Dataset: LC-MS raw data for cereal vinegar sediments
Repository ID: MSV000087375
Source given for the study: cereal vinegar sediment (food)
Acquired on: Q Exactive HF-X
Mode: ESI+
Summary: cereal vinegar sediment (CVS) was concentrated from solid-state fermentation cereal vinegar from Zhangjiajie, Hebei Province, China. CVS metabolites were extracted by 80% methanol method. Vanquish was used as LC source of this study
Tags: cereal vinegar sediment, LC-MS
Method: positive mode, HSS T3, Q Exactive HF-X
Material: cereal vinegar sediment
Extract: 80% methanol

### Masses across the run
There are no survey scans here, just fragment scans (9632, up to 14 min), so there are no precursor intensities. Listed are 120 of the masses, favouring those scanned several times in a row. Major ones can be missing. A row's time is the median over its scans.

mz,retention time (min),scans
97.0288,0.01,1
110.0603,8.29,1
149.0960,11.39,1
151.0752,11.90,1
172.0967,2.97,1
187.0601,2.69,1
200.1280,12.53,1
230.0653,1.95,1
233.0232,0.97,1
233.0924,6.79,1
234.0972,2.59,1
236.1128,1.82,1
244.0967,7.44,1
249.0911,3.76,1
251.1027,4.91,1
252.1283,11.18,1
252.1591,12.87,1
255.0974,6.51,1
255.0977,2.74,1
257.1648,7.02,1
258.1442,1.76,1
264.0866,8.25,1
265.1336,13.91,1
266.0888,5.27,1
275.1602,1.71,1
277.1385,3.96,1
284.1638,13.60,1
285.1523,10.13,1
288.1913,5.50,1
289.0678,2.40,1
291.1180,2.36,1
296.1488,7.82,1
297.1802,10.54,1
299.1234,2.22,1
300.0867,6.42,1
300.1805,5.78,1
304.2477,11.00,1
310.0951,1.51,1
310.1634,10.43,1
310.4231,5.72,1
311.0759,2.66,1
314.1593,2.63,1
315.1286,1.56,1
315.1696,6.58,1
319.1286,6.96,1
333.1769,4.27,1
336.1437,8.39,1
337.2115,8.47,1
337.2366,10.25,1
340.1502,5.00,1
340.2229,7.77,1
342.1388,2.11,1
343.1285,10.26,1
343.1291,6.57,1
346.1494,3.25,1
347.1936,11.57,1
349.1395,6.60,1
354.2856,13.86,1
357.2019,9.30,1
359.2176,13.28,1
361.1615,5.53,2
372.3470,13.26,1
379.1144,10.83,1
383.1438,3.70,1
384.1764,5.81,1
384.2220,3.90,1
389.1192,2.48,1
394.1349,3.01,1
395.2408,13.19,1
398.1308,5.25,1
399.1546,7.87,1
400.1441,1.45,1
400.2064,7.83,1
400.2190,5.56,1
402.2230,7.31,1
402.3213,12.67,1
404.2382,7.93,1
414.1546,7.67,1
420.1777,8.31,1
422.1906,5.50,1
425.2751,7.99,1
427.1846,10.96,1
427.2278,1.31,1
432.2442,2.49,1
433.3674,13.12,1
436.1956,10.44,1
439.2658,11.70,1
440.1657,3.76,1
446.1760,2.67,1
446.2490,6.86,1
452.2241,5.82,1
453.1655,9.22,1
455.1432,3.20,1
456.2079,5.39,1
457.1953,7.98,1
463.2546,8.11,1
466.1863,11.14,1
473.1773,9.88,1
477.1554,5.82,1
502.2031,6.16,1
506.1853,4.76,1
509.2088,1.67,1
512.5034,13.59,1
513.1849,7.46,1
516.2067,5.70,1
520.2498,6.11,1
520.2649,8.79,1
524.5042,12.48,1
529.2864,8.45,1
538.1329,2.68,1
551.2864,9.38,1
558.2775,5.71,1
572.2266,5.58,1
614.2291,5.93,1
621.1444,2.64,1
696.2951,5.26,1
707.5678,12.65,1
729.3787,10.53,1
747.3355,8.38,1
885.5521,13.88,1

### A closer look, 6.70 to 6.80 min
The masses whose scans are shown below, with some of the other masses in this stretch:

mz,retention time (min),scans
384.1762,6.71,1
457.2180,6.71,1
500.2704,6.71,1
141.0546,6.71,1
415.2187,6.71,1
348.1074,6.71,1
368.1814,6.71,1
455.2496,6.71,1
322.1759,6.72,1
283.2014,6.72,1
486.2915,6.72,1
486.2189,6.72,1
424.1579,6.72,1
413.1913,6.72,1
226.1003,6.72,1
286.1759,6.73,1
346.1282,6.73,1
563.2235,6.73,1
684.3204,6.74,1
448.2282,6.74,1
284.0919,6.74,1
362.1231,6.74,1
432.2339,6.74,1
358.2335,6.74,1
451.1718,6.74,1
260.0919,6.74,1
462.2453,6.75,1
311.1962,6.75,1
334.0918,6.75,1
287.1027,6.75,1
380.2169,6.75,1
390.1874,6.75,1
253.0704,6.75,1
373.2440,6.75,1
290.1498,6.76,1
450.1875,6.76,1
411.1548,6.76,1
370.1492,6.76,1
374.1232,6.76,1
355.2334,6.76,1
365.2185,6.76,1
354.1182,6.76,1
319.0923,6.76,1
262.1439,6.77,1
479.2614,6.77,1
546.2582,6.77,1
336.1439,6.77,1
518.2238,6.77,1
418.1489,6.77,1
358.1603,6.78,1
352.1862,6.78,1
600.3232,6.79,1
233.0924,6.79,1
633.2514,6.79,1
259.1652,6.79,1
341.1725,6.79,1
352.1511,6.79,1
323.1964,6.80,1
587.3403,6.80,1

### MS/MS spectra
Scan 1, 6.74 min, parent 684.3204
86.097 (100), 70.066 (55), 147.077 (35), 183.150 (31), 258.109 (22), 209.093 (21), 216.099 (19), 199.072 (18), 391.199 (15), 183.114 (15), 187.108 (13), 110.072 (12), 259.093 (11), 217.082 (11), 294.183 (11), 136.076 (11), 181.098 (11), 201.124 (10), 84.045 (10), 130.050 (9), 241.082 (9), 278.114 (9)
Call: Small ions: 147.077 C5H11N2O3+, 136.076 C8H10NO+, 110.072 C5H8N3+, 86.097 C5H12N+, 70.066 C4H8N+. Possible markers: 86.097 (leucine or isoleucine immonium), 70.066 (proline immonium).

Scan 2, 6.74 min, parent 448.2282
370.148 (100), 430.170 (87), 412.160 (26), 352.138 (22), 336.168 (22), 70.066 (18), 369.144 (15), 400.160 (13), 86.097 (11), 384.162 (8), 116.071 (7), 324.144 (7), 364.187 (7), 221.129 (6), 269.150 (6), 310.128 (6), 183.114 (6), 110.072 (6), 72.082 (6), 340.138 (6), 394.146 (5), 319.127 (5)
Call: Small ions: 116.071 C5H10NO2+, 110.072 C5H8N3+, 86.097 C5H12N+, 70.066 C4H8N+. Possible markers: 70.066 (proline immonium).

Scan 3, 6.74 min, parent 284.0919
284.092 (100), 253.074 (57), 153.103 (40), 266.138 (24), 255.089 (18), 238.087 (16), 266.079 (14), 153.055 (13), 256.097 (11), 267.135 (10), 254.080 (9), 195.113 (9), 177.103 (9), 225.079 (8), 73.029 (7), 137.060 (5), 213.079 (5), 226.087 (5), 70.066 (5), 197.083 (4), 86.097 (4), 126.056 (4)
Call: Precursor loses CH2O2 to 238.087. Tentative composition C16H14NO4+.

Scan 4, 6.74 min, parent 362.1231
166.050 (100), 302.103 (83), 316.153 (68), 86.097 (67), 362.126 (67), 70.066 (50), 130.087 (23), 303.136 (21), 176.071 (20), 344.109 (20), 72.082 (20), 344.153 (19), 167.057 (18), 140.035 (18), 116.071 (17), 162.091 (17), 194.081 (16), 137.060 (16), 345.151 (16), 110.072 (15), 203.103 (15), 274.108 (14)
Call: Precursor loses C2H4O2 to 302.103. C18H20NO7+; most likely C18H19NO7 as [M+H]+. No structure assigned.

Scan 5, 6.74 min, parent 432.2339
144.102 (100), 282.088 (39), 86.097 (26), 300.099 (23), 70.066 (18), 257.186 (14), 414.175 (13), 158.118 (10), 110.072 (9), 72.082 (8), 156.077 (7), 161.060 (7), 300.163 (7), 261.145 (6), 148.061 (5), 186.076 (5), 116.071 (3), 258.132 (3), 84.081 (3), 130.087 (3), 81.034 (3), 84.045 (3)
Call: C19H34N3O8+; most likely C19H33N3O8 as [M+H]+. No structure assigned.

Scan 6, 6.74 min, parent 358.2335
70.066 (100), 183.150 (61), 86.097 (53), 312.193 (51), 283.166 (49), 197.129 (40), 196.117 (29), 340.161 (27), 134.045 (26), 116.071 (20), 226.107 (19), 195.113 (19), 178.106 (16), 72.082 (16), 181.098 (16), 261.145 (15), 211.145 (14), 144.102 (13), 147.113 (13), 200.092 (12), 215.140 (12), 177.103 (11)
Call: Precursor loses C2H6O to 312.193. Tentative composition C17H32N3O5+. The call may need more than this one scan.

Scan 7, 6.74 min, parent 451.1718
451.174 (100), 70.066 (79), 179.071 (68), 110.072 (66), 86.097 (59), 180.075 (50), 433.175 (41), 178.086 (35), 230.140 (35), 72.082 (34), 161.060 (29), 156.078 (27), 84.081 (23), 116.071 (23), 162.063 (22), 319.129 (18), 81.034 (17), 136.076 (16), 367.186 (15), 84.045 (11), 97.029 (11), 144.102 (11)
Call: Small ions: 156.078 C6H10N3O2+, 110.072 C5H8N3+, 86.097 C5H12N+, 72.082 C4H10N+, 70.066 C4H8N+. Possible markers: 110.072 (histidine immonium), 86.097 (leucine or isoleucine immonium), 70.066 (proline immonium).

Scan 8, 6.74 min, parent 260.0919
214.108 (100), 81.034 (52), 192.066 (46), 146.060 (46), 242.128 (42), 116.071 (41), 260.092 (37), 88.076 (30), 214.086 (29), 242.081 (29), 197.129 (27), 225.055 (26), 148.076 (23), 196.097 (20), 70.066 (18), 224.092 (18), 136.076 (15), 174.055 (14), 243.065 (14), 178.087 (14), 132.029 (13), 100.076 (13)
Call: Precursor loses H2O + NH3 to 225.055, CH2O2 to 214.086. C14H14NO4+; most likely C14H13NO4 as [M+H]+. No structure assigned.

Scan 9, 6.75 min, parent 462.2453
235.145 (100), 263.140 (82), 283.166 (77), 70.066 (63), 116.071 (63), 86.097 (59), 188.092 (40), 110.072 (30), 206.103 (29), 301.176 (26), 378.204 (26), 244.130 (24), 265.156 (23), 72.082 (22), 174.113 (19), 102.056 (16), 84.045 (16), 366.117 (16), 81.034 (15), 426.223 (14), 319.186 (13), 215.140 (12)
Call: Tentative composition C20H36N3O9+.

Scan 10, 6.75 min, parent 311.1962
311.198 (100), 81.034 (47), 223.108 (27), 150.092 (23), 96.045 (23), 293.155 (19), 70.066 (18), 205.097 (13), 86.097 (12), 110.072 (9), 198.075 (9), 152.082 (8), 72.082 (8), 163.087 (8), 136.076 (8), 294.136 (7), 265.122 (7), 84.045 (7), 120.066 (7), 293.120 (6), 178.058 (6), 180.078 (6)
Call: The ion is C16H27N2O4+. Another ion of the same compound would help confirm this.

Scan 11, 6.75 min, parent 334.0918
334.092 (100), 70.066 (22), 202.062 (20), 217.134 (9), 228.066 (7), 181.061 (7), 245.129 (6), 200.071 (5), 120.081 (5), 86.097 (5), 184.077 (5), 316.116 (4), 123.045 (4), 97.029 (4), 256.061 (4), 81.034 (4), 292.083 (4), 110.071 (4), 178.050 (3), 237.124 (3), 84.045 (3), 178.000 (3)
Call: Likely metal adduct ion.

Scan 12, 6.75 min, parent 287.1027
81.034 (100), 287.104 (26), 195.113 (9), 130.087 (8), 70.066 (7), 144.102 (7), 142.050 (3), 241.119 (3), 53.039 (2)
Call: Tentative composition C15H15N2O4+.

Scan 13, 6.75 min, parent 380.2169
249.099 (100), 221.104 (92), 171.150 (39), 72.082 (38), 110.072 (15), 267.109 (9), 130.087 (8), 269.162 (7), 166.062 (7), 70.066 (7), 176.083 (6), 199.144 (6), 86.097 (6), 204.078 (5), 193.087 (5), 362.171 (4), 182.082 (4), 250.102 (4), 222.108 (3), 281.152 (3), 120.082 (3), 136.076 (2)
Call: Small ions: 171.150 C9H19N2O+, 130.087 C6H12NO2+, 110.072 C5H8N3+, 72.082 C4H10N+, 70.066 C4H8N+.

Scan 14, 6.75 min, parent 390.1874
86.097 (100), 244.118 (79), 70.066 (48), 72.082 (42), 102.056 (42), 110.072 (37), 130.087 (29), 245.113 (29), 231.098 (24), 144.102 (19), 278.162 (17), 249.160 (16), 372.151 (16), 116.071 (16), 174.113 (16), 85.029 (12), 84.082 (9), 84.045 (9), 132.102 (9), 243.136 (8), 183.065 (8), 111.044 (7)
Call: Tentative composition C16H28N3O8+. Another ion of the same compound would help confirm this.

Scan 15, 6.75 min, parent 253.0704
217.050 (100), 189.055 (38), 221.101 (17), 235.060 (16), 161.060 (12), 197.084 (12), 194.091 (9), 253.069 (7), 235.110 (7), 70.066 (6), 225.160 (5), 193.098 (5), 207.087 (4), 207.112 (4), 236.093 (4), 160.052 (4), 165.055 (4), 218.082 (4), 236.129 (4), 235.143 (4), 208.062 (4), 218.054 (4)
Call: Precursor loses H2O to 235.060, 2 H2O to 217.050, CH2O2 + H2O to 189.055. C12H13O6+; most likely C12H12O6 as [M+H]+. No structure assigned.

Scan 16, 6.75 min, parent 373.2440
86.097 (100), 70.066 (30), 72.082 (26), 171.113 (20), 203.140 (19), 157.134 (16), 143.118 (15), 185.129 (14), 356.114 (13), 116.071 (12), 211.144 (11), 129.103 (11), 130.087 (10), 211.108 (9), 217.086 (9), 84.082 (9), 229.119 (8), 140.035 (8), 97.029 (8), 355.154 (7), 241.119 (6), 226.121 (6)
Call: Tentative composition C17H33N4O5+.

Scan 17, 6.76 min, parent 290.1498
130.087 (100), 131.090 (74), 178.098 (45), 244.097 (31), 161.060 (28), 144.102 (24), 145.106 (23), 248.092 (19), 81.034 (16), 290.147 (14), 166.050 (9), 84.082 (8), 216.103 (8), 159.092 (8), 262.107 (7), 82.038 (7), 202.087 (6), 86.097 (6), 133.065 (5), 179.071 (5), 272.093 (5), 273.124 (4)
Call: Tentative composition C15H20N3O3+.

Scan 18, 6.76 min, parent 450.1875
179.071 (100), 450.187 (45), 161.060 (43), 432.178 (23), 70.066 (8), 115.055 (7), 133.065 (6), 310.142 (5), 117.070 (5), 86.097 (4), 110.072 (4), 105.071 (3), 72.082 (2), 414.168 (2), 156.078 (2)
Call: C21H28N3O8+; most likely C21H27N3O8 as [M+H]+. No structure assigned. A better scan would help confirm this.

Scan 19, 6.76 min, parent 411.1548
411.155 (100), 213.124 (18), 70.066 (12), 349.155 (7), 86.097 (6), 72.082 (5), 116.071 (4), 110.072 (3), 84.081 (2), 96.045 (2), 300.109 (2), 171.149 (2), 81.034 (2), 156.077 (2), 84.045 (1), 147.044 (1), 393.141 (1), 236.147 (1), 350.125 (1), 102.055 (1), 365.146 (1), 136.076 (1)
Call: Small ions: 116.071 C5H10NO2+, 110.072 C5H8N3+, 86.097 C5H12N+, 72.082 C4H10N+, 70.066 C4H8N+. Possible markers: 110.072 (histidine immonium), 86.097 (leucine or isoleucine immonium), 70.066 (proline immonium).

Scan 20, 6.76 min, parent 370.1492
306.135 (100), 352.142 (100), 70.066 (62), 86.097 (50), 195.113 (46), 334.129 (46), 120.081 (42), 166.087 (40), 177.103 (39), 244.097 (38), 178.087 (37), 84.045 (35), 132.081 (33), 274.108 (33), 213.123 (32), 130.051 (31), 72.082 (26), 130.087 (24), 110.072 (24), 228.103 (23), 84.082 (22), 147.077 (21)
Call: Precursor loses 2 H2O to 334.129, CH2O2 + H2O to 306.135. Small ions: 132.081 C9H10N+, 120.081 C8H10N+, 86.097 C5H12N+, 84.045 C4H6NO+, 70.066 C4H8N+. Possible markers: 120.081 (phenylalanine immonium), 86.097 (leucine or isoleucine immonium), 84.045 (glutamate or glutamine fragment).

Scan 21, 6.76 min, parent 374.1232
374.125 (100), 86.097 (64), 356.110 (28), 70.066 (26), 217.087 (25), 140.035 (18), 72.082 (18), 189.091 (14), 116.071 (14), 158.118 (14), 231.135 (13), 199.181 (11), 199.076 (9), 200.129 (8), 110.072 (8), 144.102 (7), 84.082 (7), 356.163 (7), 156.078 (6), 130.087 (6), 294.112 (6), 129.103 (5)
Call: Small ions: 140.035 C6H6NO3+, 116.071 C5H10NO2+, 86.097 C5H12N+, 72.082 C4H10N+, 70.066 C4H8N+. Possible markers: 86.097 (leucine or isoleucine immonium), 70.066 (proline immonium).

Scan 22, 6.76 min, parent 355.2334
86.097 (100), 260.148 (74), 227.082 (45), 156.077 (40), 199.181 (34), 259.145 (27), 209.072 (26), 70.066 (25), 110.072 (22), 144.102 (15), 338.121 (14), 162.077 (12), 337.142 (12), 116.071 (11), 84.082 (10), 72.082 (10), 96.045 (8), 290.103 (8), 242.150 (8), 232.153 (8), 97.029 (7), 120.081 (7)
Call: Tentative composition C17H31N4O4+. Another ion of the same compound would help confirm this.

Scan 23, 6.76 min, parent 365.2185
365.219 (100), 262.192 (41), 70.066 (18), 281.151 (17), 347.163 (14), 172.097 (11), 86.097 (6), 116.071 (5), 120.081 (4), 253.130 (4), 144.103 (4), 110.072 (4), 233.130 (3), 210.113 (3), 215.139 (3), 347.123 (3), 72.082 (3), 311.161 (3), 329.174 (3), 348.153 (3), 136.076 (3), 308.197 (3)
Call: Tentative composition C18H29N4O4+.

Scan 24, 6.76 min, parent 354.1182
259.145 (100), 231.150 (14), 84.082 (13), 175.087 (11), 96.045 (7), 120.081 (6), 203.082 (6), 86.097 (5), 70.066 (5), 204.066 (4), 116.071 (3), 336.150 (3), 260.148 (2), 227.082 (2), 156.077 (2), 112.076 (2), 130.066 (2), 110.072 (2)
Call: Small ions: 120.081 C8H10N+, 96.045 C5H6NO+, 86.097 C5H12N+, 84.082 C5H10N+, 70.066 C4H8N+.

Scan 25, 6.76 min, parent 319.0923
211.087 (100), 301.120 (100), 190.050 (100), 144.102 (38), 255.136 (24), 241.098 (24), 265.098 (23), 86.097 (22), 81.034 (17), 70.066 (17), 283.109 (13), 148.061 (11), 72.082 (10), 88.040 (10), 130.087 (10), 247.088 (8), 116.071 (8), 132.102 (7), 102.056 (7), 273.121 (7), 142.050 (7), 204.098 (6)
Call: Precursor loses C5H7NO3 to 190.050. Small ions: 148.061 C5H10NO4+, 144.102 C7H14NO2+, 86.097 C5H12N+, 81.034 C5H5O+, 70.066 C4H8N+. Possible markers: 86.097 (leucine or isoleucine immonium), 70.066 (proline immonium).

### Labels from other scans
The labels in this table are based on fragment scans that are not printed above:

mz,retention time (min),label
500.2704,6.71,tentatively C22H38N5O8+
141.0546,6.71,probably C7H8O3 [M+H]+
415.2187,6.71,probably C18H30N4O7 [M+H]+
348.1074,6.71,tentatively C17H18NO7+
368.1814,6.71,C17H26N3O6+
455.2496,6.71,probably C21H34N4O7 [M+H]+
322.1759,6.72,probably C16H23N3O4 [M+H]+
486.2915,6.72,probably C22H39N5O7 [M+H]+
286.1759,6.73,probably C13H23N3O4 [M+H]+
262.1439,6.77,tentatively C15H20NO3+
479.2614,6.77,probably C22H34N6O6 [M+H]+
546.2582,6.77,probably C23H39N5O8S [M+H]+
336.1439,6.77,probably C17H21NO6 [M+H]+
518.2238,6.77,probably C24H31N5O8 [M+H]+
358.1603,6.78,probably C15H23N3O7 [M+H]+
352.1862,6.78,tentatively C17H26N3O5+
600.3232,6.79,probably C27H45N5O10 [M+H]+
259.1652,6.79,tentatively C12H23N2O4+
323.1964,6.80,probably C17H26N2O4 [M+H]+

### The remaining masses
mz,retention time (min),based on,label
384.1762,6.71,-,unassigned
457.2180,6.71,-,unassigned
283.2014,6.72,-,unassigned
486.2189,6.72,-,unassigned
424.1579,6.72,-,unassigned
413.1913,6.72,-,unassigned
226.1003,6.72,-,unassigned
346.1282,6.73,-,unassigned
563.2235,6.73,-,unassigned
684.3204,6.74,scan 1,unassigned
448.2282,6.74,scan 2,unassigned
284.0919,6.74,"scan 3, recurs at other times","tentatively C16H14NO4+ (perhaps background, or a peak's tail)"
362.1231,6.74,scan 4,probably C18H19NO7 [M+H]+
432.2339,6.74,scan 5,probably C19H33N3O8 [M+H]+
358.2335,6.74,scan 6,tentatively C17H32N3O5+
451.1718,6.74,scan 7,unassigned
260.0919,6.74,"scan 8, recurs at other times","probably C14H13NO4 [M+H]+ (perhaps background, or a peak's tail)"
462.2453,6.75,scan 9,tentatively C20H36N3O9+
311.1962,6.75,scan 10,probably C16H27N2O4+
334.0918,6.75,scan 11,probably a metal adduct ion
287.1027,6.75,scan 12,tentatively C15H15N2O4+
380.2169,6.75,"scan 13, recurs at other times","unassigned (perhaps background, or a peak's tail)"
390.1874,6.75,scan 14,tentatively C16H28N3O8+
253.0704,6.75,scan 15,probably C12H12O6 [M+H]+
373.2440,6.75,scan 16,tentatively C17H33N4O5+
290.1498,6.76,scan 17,tentatively C15H20N3O3+
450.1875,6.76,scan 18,probably C21H27N3O8 [M+H]+
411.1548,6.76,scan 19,unassigned
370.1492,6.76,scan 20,unassigned
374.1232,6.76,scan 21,unassigned
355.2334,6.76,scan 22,tentatively C17H31N4O4+
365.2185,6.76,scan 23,tentatively C18H29N4O4+
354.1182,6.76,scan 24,unassigned
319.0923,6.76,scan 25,unassigned
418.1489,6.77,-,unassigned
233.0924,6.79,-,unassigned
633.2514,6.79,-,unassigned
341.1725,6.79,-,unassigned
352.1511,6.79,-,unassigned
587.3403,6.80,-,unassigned